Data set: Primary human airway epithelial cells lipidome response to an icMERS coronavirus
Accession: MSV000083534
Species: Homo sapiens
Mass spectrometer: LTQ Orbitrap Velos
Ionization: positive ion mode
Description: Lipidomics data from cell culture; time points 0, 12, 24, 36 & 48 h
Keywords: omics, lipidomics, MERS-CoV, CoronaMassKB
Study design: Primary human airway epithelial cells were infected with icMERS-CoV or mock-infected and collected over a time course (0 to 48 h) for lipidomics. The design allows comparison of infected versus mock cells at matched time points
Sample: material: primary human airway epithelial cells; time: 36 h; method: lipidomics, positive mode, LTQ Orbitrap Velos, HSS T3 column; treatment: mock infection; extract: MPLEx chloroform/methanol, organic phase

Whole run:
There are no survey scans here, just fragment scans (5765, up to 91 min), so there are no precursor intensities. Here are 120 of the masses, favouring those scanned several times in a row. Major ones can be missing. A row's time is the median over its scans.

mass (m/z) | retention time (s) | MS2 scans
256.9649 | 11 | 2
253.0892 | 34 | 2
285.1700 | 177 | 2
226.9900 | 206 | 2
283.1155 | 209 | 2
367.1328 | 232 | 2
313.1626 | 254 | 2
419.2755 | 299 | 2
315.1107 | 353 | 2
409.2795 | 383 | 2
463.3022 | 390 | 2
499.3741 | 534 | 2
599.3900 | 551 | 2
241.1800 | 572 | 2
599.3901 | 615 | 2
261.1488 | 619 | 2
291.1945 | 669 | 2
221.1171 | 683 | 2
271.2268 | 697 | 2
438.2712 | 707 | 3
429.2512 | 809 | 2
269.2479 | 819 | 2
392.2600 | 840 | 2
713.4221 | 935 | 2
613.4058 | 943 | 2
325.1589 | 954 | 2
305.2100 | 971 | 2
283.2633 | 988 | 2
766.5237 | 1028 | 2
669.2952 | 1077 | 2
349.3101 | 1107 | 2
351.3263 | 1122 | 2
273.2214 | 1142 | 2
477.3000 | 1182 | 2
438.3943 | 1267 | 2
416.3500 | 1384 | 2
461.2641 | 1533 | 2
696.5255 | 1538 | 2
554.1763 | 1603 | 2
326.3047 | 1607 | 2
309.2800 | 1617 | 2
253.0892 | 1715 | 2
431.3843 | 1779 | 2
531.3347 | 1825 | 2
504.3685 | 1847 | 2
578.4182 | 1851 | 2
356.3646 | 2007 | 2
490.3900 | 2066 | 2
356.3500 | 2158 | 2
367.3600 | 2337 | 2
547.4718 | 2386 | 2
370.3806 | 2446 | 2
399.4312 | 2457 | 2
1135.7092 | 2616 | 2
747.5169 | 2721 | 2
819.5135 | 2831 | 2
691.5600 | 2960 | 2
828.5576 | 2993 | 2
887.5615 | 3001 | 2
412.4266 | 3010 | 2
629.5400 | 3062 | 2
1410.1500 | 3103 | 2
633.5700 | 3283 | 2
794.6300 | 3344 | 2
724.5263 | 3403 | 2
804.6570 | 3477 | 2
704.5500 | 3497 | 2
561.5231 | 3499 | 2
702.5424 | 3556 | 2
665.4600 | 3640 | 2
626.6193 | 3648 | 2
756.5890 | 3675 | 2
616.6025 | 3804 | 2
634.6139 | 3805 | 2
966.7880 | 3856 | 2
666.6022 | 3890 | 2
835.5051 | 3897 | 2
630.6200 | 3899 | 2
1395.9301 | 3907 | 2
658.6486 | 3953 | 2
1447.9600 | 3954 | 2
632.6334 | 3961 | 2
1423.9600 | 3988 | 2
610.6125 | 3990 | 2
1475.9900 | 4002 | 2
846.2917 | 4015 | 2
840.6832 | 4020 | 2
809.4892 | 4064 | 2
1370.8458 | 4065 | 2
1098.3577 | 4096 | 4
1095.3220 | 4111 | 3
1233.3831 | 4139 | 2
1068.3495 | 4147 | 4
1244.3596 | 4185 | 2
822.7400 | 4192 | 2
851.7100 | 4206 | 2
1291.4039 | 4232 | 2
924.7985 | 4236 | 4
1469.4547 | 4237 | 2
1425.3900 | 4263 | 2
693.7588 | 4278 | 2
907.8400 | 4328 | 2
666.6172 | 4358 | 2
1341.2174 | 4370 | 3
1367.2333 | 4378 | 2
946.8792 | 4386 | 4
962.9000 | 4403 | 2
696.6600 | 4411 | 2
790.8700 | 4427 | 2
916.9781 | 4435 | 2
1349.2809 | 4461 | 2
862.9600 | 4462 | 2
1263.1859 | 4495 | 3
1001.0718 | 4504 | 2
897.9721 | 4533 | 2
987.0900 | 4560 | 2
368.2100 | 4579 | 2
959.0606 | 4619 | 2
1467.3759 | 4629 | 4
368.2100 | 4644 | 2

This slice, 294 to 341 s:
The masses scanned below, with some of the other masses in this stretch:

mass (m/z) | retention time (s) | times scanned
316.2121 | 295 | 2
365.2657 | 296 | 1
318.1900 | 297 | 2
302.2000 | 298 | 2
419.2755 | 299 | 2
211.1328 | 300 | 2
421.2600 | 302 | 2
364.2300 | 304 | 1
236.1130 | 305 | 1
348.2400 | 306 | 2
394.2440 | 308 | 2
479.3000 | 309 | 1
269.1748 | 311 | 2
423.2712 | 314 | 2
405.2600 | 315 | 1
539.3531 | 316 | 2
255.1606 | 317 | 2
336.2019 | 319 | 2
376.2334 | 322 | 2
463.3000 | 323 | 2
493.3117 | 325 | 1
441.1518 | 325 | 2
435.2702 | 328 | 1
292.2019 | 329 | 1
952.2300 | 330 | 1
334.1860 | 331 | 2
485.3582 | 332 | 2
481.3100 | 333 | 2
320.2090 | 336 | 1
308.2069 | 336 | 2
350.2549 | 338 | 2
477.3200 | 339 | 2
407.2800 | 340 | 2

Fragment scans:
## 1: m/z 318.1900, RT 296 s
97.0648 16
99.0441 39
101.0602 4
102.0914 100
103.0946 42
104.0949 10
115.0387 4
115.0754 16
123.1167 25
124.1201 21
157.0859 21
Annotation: Ion formula probably C15H28NO6+. Confidence 0.50.
Peak assignments: 97.0648 = C6H9O+; 99.0441 = C5H7O2+; 101.0602 = C5H9O2+; 115.0387 = C5H7O3+; 115.0754 = C6H11O2+; 123.1167 = C9H15+; 157.0859 = C8H13O3+

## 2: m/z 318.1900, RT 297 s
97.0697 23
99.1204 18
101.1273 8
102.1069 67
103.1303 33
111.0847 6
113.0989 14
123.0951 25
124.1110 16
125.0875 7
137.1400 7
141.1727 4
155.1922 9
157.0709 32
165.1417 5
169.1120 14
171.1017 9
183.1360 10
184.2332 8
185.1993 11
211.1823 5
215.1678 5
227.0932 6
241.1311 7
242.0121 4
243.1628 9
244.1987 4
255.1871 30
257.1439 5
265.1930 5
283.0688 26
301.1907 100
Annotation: Ion formula probably C15H28NO6+. This scan alone may not settle the call. Much of the strong signal is not assigned to this ion.

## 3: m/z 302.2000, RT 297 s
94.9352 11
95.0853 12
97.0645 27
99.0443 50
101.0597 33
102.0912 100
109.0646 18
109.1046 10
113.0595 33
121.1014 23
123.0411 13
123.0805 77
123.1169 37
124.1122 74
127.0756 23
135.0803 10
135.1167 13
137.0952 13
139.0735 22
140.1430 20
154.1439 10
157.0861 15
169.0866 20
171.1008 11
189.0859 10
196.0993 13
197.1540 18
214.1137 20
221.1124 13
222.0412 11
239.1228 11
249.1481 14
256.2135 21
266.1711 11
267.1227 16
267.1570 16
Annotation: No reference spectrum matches. No confident formula. Small ions: 140.1430 C9H18N+, 135.1167 C10H15+, 124.1122 C8H14N+, 123.1169 C9H15+, 121.1014 C9H13+, 95.0853 C7H11+.

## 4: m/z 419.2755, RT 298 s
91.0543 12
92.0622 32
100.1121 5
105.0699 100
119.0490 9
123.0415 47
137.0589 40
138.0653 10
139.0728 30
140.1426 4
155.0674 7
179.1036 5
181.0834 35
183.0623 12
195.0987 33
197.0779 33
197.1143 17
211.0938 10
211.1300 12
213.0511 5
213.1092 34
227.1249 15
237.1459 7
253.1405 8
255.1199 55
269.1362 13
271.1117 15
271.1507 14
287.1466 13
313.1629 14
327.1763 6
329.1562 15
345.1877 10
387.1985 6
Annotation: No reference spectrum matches. No confident formula. Small ions: 105.0699 C8H9+, 91.0543 C7H7+.

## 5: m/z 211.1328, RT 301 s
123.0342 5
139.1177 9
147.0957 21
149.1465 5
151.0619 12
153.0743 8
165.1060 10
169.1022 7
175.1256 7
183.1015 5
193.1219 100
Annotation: Ion formula probably C12H19O3+. Confidence 0.81.
Peak assignments: 183.1015 = C10H15O3+; 193.1219 = C12H17O2+

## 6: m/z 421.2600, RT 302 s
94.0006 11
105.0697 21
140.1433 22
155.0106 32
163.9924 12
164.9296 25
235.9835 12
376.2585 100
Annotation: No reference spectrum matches. No confident formula. Small ions: 140.1433 C9H18N+, 105.0697 C8H9+.

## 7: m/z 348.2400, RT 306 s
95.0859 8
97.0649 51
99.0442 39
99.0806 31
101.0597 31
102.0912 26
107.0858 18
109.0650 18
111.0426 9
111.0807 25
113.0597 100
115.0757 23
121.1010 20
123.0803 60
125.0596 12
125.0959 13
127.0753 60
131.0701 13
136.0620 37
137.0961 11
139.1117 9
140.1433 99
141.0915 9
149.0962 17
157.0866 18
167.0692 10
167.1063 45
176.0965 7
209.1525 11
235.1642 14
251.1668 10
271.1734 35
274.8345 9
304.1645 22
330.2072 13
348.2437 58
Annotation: Ion formula probably C17H34NO6+. Confidence 0.78.
Peak assignments: 95.0859 = C7H11+; 97.0649 = C6H9O+; 99.0442 = C5H7O2+; 99.0806 = C6H11O+; 101.0597 = C5H9O2+; 102.0912 = C5H12NO+; 107.0858 = C8H11+; 109.0650 = C7H9O+; 111.0807 = C7H11O+; 113.0597 = C6H9O2+; 115.0757 = C6H11O2+; 121.1010 = C9H13+; 123.0803 = C8H11O+; 125.0596 = C7H9O2+; 125.0959 = C8H13O+; 127.0753 = C7H11O2+; 131.0701 = C6H11O3+; 137.0961 = C9H13O+; 139.1117 = C9H15O+; 140.1433 = C9H18N+; 141.0915 = C8H13O2+; 149.0962 = C10H13O+; 157.0866 = C8H13O3+; 167.0692 = C9H11O3+; 167.1063 = C10H15O2+

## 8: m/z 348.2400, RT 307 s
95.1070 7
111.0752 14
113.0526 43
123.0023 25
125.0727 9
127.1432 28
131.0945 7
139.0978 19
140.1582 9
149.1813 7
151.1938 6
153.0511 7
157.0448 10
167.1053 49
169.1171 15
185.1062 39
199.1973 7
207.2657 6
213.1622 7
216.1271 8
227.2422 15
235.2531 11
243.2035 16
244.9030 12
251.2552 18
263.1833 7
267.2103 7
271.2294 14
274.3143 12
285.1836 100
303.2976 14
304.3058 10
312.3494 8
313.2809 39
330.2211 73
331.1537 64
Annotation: Ion formula probably C17H34NO6+. This scan alone may not settle the call. Much of the strong signal is not assigned to this ion.

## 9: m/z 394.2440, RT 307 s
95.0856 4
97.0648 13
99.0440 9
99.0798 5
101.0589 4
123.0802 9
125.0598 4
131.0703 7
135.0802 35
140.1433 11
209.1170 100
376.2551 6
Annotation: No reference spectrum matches. Tentative formulas, best first: C18H36NO8+, score 0.43. Small ions: 140.1433 C9H18N+.

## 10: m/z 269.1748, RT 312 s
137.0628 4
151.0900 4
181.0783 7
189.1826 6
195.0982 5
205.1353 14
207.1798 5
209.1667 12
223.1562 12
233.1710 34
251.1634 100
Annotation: Ion formula probably C15H25O4+. Confidence 0.57.
Peak assignments: 251.1634 = C15H23O3+

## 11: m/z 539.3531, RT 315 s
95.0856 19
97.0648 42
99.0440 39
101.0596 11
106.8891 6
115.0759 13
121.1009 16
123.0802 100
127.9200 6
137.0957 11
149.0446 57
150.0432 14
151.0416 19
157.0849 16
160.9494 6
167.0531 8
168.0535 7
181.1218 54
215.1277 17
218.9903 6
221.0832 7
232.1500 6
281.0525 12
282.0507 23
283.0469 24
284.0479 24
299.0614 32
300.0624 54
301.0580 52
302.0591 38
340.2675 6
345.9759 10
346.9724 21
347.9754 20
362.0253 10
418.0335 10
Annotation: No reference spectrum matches. No confident formula. Small ions: 121.1009 C9H13+, 115.0759 C6H11O2+, 95.0856 C7H11+.

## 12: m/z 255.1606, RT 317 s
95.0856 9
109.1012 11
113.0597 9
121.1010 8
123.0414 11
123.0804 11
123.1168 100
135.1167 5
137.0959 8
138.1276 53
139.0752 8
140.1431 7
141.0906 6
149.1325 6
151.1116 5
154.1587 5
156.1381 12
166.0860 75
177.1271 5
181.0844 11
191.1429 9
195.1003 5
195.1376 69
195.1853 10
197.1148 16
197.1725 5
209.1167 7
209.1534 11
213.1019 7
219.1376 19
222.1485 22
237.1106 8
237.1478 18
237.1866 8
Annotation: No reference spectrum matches. No confident formula. Small ions: 154.1587 C10H20N+, 149.1325 C11H17+, 140.1431 C9H18N+, 138.1276 C9H16N+, 135.1167 C10H15+, 123.1168 C9H15+, 121.1010 C9H13+, 109.1012 C8H13+, 95.0856 C7H11+.

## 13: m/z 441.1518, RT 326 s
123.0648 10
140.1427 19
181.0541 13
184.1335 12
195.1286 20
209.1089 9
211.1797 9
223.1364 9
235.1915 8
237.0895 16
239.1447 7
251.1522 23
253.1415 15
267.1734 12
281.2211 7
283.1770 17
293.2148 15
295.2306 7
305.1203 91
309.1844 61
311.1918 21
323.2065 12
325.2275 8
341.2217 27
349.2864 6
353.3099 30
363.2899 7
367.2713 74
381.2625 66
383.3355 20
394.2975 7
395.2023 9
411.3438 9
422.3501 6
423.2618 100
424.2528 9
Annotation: Composition C22H26NaO8+; not identified further. This scan alone may not settle the call.

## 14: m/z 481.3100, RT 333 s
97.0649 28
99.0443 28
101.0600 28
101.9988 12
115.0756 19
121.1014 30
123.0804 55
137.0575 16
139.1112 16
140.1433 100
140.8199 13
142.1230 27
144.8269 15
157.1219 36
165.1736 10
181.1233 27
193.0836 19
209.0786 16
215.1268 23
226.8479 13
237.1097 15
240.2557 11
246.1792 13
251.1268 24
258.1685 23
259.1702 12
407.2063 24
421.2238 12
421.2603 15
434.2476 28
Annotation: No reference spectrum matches. No confident formula. Small ions: 140.1433 C9H18N+, 121.1014 C9H13+.

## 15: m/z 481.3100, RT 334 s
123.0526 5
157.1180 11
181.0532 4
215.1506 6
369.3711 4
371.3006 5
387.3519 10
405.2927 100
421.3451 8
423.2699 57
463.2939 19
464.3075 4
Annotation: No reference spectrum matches. Tentative formulas, best first: C26H45N2O4S+, score 0.08.

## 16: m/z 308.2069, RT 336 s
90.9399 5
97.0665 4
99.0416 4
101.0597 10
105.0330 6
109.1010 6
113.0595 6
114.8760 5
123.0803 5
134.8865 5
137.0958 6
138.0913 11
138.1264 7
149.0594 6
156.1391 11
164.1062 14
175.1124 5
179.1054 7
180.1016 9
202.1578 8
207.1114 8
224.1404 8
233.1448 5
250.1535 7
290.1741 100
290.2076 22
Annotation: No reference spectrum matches. Tentative formulas, best first: C14H30NO6+, score 0.38. Small ions: 156.1391 C9H18NO+.

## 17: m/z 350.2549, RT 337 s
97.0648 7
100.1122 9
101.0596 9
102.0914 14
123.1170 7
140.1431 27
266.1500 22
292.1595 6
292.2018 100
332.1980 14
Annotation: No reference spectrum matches. No confident formula. Small ions: 140.1431 C9H18N+, 123.1170 C9H15+, 100.1122 C6H14N+.

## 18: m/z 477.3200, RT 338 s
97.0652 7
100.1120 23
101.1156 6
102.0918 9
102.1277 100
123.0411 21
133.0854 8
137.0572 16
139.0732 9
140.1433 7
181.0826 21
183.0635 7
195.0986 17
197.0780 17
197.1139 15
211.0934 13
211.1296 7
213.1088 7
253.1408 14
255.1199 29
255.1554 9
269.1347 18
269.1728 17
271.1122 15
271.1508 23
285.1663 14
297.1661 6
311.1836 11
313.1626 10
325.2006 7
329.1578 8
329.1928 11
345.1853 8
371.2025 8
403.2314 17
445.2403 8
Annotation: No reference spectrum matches. No confident formula. Small ions: 140.1433 C9H18N+, 102.1277 C6H16N+, 100.1120 C6H14N+.

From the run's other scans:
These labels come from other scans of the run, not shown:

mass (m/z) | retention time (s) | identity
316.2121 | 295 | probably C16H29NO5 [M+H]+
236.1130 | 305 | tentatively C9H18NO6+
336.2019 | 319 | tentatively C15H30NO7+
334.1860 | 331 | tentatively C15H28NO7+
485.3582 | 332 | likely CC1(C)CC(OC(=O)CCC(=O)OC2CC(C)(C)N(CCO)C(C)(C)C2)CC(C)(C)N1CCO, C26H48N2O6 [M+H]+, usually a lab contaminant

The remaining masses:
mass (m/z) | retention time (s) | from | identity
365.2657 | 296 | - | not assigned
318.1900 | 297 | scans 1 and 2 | tentatively C15H28NO6+
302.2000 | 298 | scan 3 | not assigned
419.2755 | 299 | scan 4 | not assigned
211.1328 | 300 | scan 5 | tentatively C12H19O3+
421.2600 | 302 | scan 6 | not assigned
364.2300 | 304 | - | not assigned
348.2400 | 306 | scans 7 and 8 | tentatively C17H34NO6+
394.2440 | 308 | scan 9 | not assigned
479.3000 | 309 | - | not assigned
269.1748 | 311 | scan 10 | tentatively C15H25O4+
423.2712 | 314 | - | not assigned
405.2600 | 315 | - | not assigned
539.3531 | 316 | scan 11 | not assigned
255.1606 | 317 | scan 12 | not assigned
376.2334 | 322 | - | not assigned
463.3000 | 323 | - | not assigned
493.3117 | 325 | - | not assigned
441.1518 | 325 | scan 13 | probably C22H26NaO8+
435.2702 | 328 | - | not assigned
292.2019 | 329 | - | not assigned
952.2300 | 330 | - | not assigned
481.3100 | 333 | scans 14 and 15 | not assigned
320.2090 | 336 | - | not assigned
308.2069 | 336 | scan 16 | not assigned
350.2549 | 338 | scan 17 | not assigned
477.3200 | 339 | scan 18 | not assigned
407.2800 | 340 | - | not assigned